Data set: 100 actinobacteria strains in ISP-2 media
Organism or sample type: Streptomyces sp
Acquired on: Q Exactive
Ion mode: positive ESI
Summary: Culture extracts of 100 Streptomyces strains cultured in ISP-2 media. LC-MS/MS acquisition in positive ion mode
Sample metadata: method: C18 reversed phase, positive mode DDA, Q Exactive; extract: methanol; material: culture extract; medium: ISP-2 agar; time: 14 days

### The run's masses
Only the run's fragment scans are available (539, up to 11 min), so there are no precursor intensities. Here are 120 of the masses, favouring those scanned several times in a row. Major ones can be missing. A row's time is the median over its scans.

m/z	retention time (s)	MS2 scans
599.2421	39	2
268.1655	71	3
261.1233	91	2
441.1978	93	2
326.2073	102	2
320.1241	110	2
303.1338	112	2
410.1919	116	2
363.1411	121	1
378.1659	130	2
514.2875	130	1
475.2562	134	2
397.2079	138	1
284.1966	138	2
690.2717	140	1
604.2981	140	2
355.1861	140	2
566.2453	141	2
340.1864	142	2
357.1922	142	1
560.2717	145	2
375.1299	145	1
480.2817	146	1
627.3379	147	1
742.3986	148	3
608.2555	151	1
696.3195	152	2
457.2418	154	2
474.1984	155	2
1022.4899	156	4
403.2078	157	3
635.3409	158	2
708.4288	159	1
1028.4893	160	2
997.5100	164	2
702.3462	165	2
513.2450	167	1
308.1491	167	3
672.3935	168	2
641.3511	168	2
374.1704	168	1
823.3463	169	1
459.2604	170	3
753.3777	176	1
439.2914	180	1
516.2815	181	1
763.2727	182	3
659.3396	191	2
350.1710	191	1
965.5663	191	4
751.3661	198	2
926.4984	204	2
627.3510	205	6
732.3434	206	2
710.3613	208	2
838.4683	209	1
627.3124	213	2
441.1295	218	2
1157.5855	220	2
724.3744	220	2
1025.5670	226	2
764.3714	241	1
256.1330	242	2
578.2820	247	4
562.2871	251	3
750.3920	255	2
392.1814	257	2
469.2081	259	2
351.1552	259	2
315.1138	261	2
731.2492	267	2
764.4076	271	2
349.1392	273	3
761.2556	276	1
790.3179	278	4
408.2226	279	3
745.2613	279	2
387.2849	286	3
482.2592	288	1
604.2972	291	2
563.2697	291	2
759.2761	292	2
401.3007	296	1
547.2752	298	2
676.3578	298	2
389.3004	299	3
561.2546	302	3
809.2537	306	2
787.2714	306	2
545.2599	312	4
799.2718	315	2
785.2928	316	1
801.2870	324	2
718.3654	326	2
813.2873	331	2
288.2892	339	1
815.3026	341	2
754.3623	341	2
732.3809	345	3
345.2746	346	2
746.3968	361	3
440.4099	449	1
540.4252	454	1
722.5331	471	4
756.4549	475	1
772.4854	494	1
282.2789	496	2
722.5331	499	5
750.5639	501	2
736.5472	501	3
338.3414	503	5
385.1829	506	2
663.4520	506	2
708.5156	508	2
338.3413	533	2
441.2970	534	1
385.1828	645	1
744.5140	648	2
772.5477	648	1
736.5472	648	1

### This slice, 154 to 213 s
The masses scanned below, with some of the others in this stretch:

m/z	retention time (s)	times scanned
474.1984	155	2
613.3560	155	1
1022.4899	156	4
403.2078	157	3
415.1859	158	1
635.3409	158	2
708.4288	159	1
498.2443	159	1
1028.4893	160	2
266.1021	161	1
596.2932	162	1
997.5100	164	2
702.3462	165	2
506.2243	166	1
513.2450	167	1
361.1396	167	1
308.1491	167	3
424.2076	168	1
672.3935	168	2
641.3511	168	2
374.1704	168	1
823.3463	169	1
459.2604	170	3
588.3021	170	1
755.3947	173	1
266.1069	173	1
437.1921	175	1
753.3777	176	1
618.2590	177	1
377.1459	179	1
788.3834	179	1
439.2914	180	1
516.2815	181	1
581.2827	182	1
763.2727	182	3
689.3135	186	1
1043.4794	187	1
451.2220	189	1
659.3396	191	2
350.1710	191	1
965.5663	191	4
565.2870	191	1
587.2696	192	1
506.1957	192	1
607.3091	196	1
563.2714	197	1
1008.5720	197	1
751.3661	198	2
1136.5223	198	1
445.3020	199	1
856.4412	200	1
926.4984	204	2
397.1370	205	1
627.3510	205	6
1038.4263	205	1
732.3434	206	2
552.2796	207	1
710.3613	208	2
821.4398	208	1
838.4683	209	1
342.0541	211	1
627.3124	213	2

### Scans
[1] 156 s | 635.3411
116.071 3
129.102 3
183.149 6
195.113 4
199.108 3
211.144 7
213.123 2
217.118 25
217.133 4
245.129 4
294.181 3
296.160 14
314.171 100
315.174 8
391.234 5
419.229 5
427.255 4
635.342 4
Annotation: Ion C30H47N6O9+, likely [M+H]+ of C30H46N6O9; structure open. Confidence 0.91. Class: Polypeptides.
Ranked candidates for C30H46N6O9 [M+H]+: CC(C)CC(NC(=O)C1CCCN1C(=O)C1CCC(=O)N1)C(=O)N1CCCC1C(=O)N1CCCC1C(=O)NC(C(=O)O)C(C)O (in silico): 13%; CCC(C)C(NC(=O)C1CCCN1C(=O)C1CCC(=O)N1)C(=O)N1CCCC1C(=O)N1CCCC1C(=O)NC(C(=O)O)C(C)O (in silico): 3%; something else: 84%
Peak formulas, by exact mass: 183.149 C10H19N2O+; 195.113 C10H15N2O2+; 211.144 C11H19N2O2+; 217.118 C9H17N2O4+; 296.160 C14H22N3O4+; 314.171 C14H24N3O5+; 635.342 precursor

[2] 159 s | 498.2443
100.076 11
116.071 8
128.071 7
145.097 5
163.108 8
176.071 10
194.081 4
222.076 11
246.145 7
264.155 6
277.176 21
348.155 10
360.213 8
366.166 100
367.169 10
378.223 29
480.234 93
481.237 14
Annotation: Tentative composition C23H36N3O9+. Confidence 0.57.
Peak formulas, by exact mass: 100.076 C5H10NO+; 116.071 C5H10NO2+; 128.071 C6H10NO2+; 145.097 C6H13N2O2+; 163.108 C6H15N2O3+; 176.071 C10H10NO2+; 194.081 C10H12NO3+; 222.076 C11H12NO4+; 246.145 C10H20N3O4+; 264.155 C10H22N3O5+; 277.176 C12H25N2O5+; 348.155 C17H22N3O5+; 360.213 C16H30N3O6+; 366.166 C17H24N3O6+; 378.223 C16H32N3O7+; 480.234 C23H34N3O8+ loss of H2O

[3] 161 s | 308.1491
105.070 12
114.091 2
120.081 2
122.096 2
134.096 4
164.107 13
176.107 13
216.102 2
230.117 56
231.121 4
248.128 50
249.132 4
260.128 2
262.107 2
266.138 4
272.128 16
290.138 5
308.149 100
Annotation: Ion formula C16H22NO5+; adduct and structure open. Confidence 0.99.
Peak formulas, by exact mass: 105.070 C8H9+; 114.091 C6H12NO+; 134.096 C9H12N+; 164.107 C10H14NO+; 176.107 C11H14NO+; 230.117 C14H16NO2+ loss of C2H6O3; 248.128 C14H18NO3+ loss of C2H4O2; 262.107 C14H16NO4+ loss of C2H6O; 266.138 C14H20NO4+ loss of C2H2O; 272.128 C16H18NO3+ loss of 2 H2O; 290.138 C16H20NO4+ loss of H2O; 308.149 precursor

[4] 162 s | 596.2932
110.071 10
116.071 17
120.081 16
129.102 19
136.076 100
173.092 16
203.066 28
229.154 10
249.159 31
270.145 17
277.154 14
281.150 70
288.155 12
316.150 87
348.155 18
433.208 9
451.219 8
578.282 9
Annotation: Tentative composition C27H42N5O10+. Confidence 0.63.
Peak formulas, by exact mass: 110.071 C5H8N3+; 116.071 C5H10NO2+; 120.081 C8H10N+; 129.102 C6H13N2O+; 136.076 C8H10NO+; 173.092 C7H13N2O3+; 203.066 C7H11N2O5+; 229.154 C11H21N2O3+; 249.159 C14H21N2O2+; 270.145 C12H20N3O4+; 277.154 C15H21N2O3+; 281.150 C14H21N2O4+; 288.155 C12H22N3O5+; 316.150 C13H22N3O6+; 348.155 C17H22N3O5+; 451.219 C21H31N4O7+; 578.282 C27H40N5O9+ loss of H2O

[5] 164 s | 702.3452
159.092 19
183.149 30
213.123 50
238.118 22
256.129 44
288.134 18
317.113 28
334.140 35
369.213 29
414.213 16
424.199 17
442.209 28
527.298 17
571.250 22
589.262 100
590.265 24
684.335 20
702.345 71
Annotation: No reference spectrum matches. Ranked ion formulas (unconfirmed): C32H52N3O14+, score 0.40. Precursor loses H2O to 684.335. By mass alone: 159.092 C10H11N2+.

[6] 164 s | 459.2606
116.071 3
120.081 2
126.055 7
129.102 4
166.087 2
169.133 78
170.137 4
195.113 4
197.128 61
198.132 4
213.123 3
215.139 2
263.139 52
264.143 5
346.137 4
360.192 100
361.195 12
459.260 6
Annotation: Ion C24H35N4O5+, likely [M+H]+ of C24H34N4O5; structure open. Confidence 0.99. Class: Polypeptides.
Ranked candidates for C24H34N4O5 [M+H]+: CC(C)C(N)C(=O)N1CCCC1C(=O)N1CCCC1C(=O)NC(Cc1ccccc1)C(=O)O (in silico): 23%; something else: 77%
Peak formulas, by exact mass: 126.055 C6H8NO2+; 129.102 C6H13N2O+; 169.133 C9H17N2O+; 195.113 C10H15N2O2+; 197.128 C10H17N2O2+; 263.139 C14H19N2O3+; 360.192 C19H26N3O4+ loss of C5H9NO; 459.260 precursor

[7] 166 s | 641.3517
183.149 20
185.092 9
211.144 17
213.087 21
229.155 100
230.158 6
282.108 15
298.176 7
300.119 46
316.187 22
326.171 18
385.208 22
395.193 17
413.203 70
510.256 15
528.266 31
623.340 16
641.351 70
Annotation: Ion C29H49N6O10+, likely [M+H]+ of C29H48N6O10; structure open. Confidence 0.94.
Peak formulas, by exact mass: 183.149 C10H19N2O+; 185.092 C8H13N2O3+; 211.144 C11H19N2O2+; 213.087 C9H13N2O4+; 229.155 C11H21N2O3+; 282.108 C12H16N3O5+; 298.176 C14H24N3O4+; 300.119 C12H18N3O6+; 316.187 C14H26N3O5+; 326.171 C15H24N3O5+; 413.203 C18H29N4O7+; 510.256 C23H36N5O8+; 528.266 C23H38N5O9+; 623.340 C29H47N6O9+ loss of H2O; 641.351 precursor

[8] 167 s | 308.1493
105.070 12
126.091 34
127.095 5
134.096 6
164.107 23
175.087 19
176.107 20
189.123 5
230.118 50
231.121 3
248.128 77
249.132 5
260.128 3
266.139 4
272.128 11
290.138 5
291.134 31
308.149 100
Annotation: Ion formula C16H22NO5+; adduct and structure open. Confidence 0.99.
Peak formulas, by exact mass: 105.070 C8H9+; 126.091 C7H12NO+; 134.096 C9H12N+; 164.107 C10H14NO+; 176.107 C11H14NO+; 230.118 C14H16NO2+ loss of C2H6O3; 248.128 C14H18NO3+ loss of C2H4O2; 260.128 C15H18NO3+ loss of CH4O2; 266.139 C14H20NO4+ loss of C2H2O; 272.128 C16H18NO3+ loss of 2 H2O; 290.138 C16H20NO4+ loss of H2O; 308.149 precursor

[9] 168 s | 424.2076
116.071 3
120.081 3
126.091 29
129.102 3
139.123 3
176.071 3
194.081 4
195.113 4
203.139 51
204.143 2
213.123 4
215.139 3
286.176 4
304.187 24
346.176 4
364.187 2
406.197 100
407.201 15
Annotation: Tentative composition C20H30N3O7+. Confidence 0.54.
Peak formulas, by exact mass: 126.091 C7H12NO+; 203.139 C9H19N2O3+; 304.187 C13H26N3O5+; 406.197 C20H28N3O6+ loss of H2O

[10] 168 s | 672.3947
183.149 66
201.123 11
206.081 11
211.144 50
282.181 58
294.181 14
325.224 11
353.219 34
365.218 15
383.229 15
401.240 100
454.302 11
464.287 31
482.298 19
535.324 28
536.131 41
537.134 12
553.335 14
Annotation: Ion C30H54N7O10+, likely [M+H]+ of C30H53N7O10; structure open. Confidence 0.98. Class: Polypeptides.
Peak formulas, by exact mass: 183.149 C10H19N2O+; 201.123 C9H17N2O3+; 206.081 C11H12NO3+; 211.144 C11H19N2O2+; 282.181 C14H24N3O3+; 294.181 C15H24N3O3+; 553.335 C26H45N6O7+

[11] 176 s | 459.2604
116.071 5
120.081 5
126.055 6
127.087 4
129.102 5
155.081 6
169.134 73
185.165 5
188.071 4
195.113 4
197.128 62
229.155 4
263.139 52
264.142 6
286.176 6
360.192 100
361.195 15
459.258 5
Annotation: Ion C24H35N4O5+, likely [M+H]+ of C24H34N4O5; structure open. Confidence 0.97. Class: Polypeptides.
Ranked candidates for C24H34N4O5 [M+H]+: CC(C)C(N)C(=O)N1CCCC1C(=O)N1CCCC1C(=O)NC(Cc1ccccc1)C(=O)O (in silico): 23%; something else: 77%
Peak formulas, by exact mass: 116.071 C5H10NO2+; 120.081 C8H10N+; 126.055 C6H8NO2+; 127.087 C6H11N2O+; 129.102 C6H13N2O+; 155.081 C7H11N2O2+; 169.134 C9H17N2O+; 185.165 C10H21N2O+; 188.071 C11H10NO2+; 195.113 C10H15N2O2+; 197.128 C10H17N2O2+; 263.139 C14H19N2O3+; 286.176 C13H24N3O4+; 360.192 C19H26N3O4+ loss of C5H9NO; 459.258 precursor

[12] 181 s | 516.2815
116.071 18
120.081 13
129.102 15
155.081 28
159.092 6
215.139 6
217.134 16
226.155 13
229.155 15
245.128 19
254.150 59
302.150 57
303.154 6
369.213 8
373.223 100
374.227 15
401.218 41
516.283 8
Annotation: Ion C26H38N5O6+, likely [M+H]+ of C26H37N5O6; structure open. Confidence 0.80.
Ranked candidates for C26H37N5O6 [M+H]+: CC(C)CC(NC(=O)C(Cc1c[nH]c2ccccc12)NC(=O)C(N)C(C)O)C(=O)N1CCCC1C(=O)O (in silico): 4%; CC(C)CC(NC(=O)C(N)C(C)O)C(=O)NC(Cc1c[nH]c2ccccc12)C(=O)N1CCCC1C(=O)O (in silico): 3%; CC(C)CC(N)C(=O)NC(C(=O)NC(Cc1c[nH]c2ccccc12)C(=O)N1CCCC1C(=O)O)C(C)O (in silico): 3%; something else: 90%
Peak formulas, by exact mass: 116.071 C5H10NO2+; 120.081 C8H10N+; 129.102 C6H13N2O+; 155.081 C7H11N2O2+; 159.092 C10H11N2+; 215.139 C10H19N2O3+; 217.134 C13H17N2O+; 226.155 C11H20N3O2+; 229.155 C11H21N2O3+; 245.128 C14H17N2O2+; 254.150 C12H20N3O3+; 302.150 C16H20N3O3+; 369.213 C17H29N4O5+; 373.223 C20H29N4O3+; 401.218 C21H29N4O4+; 516.283 precursor

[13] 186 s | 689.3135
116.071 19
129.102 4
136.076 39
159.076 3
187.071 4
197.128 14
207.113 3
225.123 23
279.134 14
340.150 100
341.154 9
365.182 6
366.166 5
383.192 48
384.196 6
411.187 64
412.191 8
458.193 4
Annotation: Ion C32H45N6O11+, likely [M+H]+ of C32H44N6O11; structure open. Confidence 0.96. Class: Polypeptides.
Peak formulas, by exact mass: 116.071 C5H10NO2+; 129.102 C6H13N2O+; 136.076 C8H10NO+; 187.071 C7H11N2O4+; 197.128 C10H17N2O2+; 225.123 C11H17N2O3+; 340.150 C15H22N3O6+; 366.166 C17H24N3O6+

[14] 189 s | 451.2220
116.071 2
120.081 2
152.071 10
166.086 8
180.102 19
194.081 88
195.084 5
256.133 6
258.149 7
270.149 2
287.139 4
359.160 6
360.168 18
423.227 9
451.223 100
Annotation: Ion C26H31N2O5+, likely [M+H]+ of C26H30N2O5; structure open. Confidence 0.74.
Peak formulas, by exact mass: 152.071 C8H10NO2+; 166.086 C9H12NO2+; 180.102 C10H14NO2+; 194.081 C10H12NO3+; 256.133 C16H18NO2+; 258.149 C16H20NO2+; 287.139 C16H19N2O3+; 359.160 C19H23N2O5+ loss of C7H8; 360.168 C19H24N2O5+•; 423.227 C25H31N2O4+ loss of CO; 451.223 precursor

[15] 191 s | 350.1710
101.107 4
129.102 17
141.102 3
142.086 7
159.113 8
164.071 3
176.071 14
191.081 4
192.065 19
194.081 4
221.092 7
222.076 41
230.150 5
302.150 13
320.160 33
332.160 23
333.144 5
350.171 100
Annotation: Ion formula C17H24N3O5+; adduct and structure open. Confidence 0.96.
Peak formulas, by exact mass: 101.107 C5H13N2+; 129.102 C6H13N2O+; 141.102 C7H13N2O+; 142.086 C7H12NO2+; 159.113 C7H15N2O2+; 164.071 C9H10NO2+; 176.071 C10H10NO2+; 191.081 C10H11N2O2+; 192.065 C10H10NO3+; 194.081 C10H12NO3+; 221.092 C11H13N2O3+; 222.076 C11H12NO4+; 230.150 C10H20N3O3+; 302.150 C16H20N3O3+ loss of CH4O2; 320.160 C16H22N3O4+ loss of CH2O; 332.160 C17H22N3O4+ loss of H2O; 333.144 C17H21N2O5+ loss of NH3; 350.171 precursor

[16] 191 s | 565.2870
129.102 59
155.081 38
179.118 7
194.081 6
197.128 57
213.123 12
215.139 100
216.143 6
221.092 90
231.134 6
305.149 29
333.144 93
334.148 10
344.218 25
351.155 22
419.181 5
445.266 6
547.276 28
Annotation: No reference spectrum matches. Ranked ion formulas (unconfirmed): C27H41N4O9+, score 0.31. Precursor loses H2O to 547.276.

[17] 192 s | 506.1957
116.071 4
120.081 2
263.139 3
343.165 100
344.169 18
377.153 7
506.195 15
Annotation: Tentative composition C24H32N3O7S+. Confidence 0.61. Class: Carboxylic acids and derivatives.
Peak formulas, by exact mass: 343.165 C19H23N2O4+; 377.153 C19H25N2O4S+; 506.195 precursor

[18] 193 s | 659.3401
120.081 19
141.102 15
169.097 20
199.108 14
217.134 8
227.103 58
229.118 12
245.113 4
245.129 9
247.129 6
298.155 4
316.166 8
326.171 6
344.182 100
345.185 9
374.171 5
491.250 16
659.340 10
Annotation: Ion C32H47N6O9+, likely [M+H]+ of C32H46N6O9; structure open. Confidence 1.00. Class: Carboxylic acids and derivatives.
Ranked candidates for C32H46N6O9 [M+H]+: CC(N)C(=O)N1CCCC1C(=O)NC(Cc1ccccc1)C(=O)N1CCCC1C(=O)NC(CCC(=O)O)C(=O)NC(C(=O)O)C(C)C (in silico): 23%; something else: 77%
Peak formulas, by exact mass: 120.081 C8H10N+; 141.102 C7H13N2O+; 169.097 C8H13N2O2+; 199.108 C9H15N2O3+; 217.134 C13H17N2O+; 227.103 C10H15N2O4+; 229.118 C10H17N2O4+; 245.129 C14H17N2O2+; 298.155 C17H20N3O2+; 316.166 C17H22N3O3+; 326.171 C15H24N3O5+; 344.182 C15H26N3O6+; 374.171 C19H24N3O5+; 491.250 C24H35N4O7+; 659.340 precursor

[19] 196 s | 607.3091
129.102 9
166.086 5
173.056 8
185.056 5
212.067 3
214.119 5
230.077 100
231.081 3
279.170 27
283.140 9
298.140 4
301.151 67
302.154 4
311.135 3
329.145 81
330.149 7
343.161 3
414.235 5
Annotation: Ion C28H43N6O9+, likely [M+H]+ of C28H42N6O9; structure open. Confidence 0.79.
Peak formulas, by exact mass: 129.102 C6H13N2O+; 166.086 C9H12NO2+; 173.056 C6H9N2O4+; 185.056 C7H9N2O4+; 214.119 C9H16N3O3+; 230.077 C8H12N3O5+; 279.170 C15H23N2O3+; 298.140 C13H20N3O5+; 329.145 C13H21N4O6+; 414.235 C18H32N5O6+

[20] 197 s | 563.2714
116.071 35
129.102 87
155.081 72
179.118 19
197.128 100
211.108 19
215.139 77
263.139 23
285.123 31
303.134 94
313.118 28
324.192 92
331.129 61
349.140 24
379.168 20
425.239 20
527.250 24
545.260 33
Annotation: Tentative composition C27H39N4O9+. Confidence 0.58.
Peak formulas, by exact mass: 116.071 C5H10NO2+; 129.102 C6H13N2O+; 155.081 C7H11N2O2+; 179.118 C10H15N2O+; 197.128 C10H17N2O2+; 211.108 C10H15N2O3+; 215.139 C10H19N2O3+; 263.139 C14H19N2O3+; 285.123 C16H17N2O3+; 303.134 C16H19N2O4+; 313.118 C17H17N2O4+; 324.192 C16H26N3O4+; 331.129 C17H19N2O5+; 349.140 C17H21N2O6+; 425.239 C20H33N4O6+; 527.250 C27H35N4O7+ loss of 2 H2O; 545.260 C27H37N4O8+ loss of H2O

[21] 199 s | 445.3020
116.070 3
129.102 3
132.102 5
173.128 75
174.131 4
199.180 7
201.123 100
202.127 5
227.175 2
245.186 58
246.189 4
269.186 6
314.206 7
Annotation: Ion C21H41N4O6+, likely [M+H]+ of C21H40N4O6; structure open. Confidence 0.97.
Peak formulas, by exact mass: 132.102 C6H14NO2+; 173.128 C8H17N2O2+; 199.180 C11H23N2O+; 201.123 C9H17N2O3+; 245.186 C12H25N2O3+; 269.186 C14H25N2O3+; 314.206 C15H28N3O4+

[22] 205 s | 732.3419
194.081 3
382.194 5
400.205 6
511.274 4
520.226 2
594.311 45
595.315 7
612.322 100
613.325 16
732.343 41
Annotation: Ion C33H51N5NaO12+, likely [M+Na]+ of C33H51N5O12; structure open. This ion alone may not settle the call. Confidence 0.89.

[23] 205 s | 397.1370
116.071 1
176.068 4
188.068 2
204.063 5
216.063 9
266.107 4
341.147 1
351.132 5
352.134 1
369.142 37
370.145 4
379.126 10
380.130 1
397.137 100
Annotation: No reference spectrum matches. Ranked ion formulas (unconfirmed): C19H22N2NaO6+, score 0.42. Precursor loses H2O to 379.126, CO to 369.142, CH2O2 to 351.132.

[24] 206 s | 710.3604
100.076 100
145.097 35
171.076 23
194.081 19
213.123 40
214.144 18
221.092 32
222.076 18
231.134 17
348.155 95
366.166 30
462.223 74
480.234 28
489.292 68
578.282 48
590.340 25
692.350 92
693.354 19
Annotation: Comes out with scan 22, and together they fit one molecule, C33H51N5O12, as [M+Na]+ there and [M+H]+ here. That would make the ion C33H52N5O12+.
Peak formulas, by exact mass: 100.076 C5H10NO+; 145.097 C6H13N2O2+; 171.076 C7H11N2O3+; 194.081 C10H12NO3+; 213.123 C10H17N2O3+; 214.144 C11H20NO3+; 221.092 C11H13N2O3+; 222.076 C11H12NO4+; 231.134 C10H19N2O4+; 348.155 C17H22N3O5+; 366.166 C17H24N3O6+; 462.223 C23H32N3O7+; 480.234 C23H34N3O8+; 578.282 C27H40N5O9+; 590.340 C26H48N5O10+; 692.350 C33H50N5O11+ loss of H2O

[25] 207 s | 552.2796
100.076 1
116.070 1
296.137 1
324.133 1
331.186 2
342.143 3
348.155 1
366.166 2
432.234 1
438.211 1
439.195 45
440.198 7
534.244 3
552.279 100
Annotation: Ion C27H39N5NaO6+, likely [M+Na]+ of C27H39N5O6; structure open. Confidence 0.96. Class: Polypeptides.
Ranked candidates for C27H39N5O6 [M+Na]+: CCC(C)C(NC(=O)C1CCCN1C(=O)C(Cc1ccccc1)NC(=O)C1CCCN1C(=O)CN)C(=O)O: 48%; CC(C)CC(NC(=O)C1CCCN1C(=O)C(Cc1ccccc1)NC(=O)C1CCCN1C(=O)CN)C(=O)O: 11%; something else: 41%
Peak formulas, by exact mass: 439.195 C21H28N4NaO5+; 552.279 precursor

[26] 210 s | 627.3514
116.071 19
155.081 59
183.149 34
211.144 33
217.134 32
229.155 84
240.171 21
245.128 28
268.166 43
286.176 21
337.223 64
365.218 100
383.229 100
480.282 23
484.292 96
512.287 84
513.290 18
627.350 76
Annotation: Ion C32H47N6O7+, likely [M+H]+ of C32H46N6O7; structure open. Confidence 0.91. Class: Polypeptides.
Ranked candidates for C32H46N6O7 [M+H]+: Isoleucine, L-prolyl-phenylalanyl-prolylglycyl-prolyl-, CCC(C)C(NC(=O)C1CCCN1C(=O)CNC(=O)C1CCCN1C(=O)C(Cc1ccccc1)NC(=O)C1CCCN1)C(=O)O: 12%; CC(C)CC(NC(=O)C1CCCN1C(=O)CNC(=O)C1CCCN1C(=O)C(N)Cc1ccccc1)C(=O)N1CCCC1C(=O)O (in silico): 3%; something else: 85%
Peak formulas, by exact mass: 116.071 C5H10NO2+; 155.081 C7H11N2O2+; 183.149 C10H19N2O+; 211.144 C11H19N2O2+; 217.134 C13H17N2O+; 229.155 C11H21N2O3+; 240.171 C12H22N3O2+; 245.128 C14H17N2O2+; 268.166 C13H22N3O3+; 286.176 C13H24N3O4+; 365.218 C18H29N4O4+; 383.229 C18H31N4O5+; 480.282 C23H38N5O6+; 484.292 C26H38N5O4+; 512.287 C27H38N5O5+; 627.350 precursor

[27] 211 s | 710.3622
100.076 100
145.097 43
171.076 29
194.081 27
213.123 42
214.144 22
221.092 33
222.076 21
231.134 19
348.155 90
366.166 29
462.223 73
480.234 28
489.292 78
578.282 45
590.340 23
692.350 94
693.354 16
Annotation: Elutes with scan 22, and together they fit one molecule, C33H51N5O12, as [M+Na]+ there and [M+H]+ here. So this ion is probably C33H52N5O12+.
Peak formulas, by exact mass: 100.076 C5H10NO+; 145.097 C6H13N2O2+; 171.076 C7H11N2O3+; 194.081 C10H12NO3+; 213.123 C10H17N2O3+; 214.144 C11H20NO3+; 221.092 C11H13N2O3+; 222.076 C11H12NO4+; 231.134 C10H19N2O4+; 348.155 C17H22N3O5+; 366.166 C17H24N3O6+; 462.223 C23H32N3O7+; 480.234 C23H34N3O8+; 578.282 C27H40N5O9+; 590.340 C26H48N5O10+; 692.350 C33H50N5O11+ loss of H2O

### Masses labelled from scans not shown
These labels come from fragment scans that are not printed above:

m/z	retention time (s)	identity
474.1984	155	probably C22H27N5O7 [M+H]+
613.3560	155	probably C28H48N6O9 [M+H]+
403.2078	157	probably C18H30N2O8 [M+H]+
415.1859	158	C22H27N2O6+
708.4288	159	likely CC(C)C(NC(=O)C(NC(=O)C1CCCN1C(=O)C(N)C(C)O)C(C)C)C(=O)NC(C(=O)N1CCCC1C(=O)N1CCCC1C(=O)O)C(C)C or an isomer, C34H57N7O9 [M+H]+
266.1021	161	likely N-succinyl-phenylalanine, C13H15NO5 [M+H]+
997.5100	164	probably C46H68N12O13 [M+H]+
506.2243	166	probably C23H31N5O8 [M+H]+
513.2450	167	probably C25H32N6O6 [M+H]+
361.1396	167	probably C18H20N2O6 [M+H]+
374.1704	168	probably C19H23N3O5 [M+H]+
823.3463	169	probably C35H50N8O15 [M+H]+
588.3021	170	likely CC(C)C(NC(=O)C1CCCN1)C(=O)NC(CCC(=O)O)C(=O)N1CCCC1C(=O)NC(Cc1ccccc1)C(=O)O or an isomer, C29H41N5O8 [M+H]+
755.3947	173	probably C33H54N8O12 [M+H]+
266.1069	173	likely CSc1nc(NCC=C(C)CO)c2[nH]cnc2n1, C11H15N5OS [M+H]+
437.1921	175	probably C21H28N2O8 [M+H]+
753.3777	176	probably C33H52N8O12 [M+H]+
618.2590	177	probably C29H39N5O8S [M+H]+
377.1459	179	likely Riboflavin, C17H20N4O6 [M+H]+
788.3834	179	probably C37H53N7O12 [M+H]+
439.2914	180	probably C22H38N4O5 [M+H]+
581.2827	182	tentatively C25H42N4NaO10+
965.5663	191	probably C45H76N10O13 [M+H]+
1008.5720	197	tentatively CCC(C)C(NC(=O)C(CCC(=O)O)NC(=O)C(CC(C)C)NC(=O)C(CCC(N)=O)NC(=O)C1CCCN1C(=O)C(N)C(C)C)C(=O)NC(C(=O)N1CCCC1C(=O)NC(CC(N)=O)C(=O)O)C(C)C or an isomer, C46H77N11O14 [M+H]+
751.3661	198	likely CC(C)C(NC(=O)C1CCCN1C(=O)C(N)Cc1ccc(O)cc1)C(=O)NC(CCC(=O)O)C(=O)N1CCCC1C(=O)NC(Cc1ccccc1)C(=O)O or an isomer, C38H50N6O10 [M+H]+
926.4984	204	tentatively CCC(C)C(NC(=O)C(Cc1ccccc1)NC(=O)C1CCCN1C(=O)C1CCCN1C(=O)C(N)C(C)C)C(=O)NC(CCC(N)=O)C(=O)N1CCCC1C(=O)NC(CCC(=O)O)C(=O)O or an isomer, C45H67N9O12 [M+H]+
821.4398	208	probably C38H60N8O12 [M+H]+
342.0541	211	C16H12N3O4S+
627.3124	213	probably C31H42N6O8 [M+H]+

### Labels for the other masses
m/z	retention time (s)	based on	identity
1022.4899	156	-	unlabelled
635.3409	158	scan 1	probably C30H46N6O9 [M+H]+
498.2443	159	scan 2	tentatively C23H36N3O9+
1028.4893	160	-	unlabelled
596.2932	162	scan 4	tentatively C27H42N5O10+
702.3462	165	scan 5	unlabelled
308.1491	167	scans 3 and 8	C16H22NO5+
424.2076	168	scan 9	tentatively C20H30N3O7+
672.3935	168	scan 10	probably C30H53N7O10 [M+H]+
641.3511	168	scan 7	probably C29H48N6O10 [M+H]+
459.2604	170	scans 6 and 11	probably C24H34N4O5 [M+H]+
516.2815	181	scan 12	probably C26H37N5O6 [M+H]+
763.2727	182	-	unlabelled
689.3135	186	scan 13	probably C32H44N6O11 [M+H]+
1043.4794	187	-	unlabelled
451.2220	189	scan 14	probably C26H30N2O5 [M+H]+
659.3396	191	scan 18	probably C32H46N6O9 [M+H]+
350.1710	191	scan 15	C17H24N3O5+
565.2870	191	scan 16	unlabelled
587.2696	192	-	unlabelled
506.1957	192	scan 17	tentatively C24H32N3O7S+
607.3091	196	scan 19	probably C28H42N6O9 [M+H]+
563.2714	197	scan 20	tentatively C27H39N4O9+
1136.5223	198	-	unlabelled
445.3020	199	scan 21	probably C21H40N4O6 [M+H]+
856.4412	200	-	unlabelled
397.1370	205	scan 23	unlabelled
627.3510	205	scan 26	probably C32H46N6O7 [M+H]+
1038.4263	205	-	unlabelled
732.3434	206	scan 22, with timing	probably [M+Na]+ of the molecule that gives 710.3613 (C33H51N5O12)
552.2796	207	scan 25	probably C27H39N5O6 [M+Na]+
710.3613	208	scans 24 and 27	probably C33H51N5O12 [M+H]+
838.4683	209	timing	probably [M+NH4]+ of the molecule that gives 821.4398 (C38H60N8O12)

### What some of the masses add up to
- At 208 s, 2 masses probably come from one molecule, C33H51N5O12: 710.3613 [M+H]+ and 732.3434 [M+Na]+.
- At 208 s, 2 masses probably come from one molecule, C38H60N8O12: 821.4398 [M+H]+ and 838.4683 [M+NH4]+.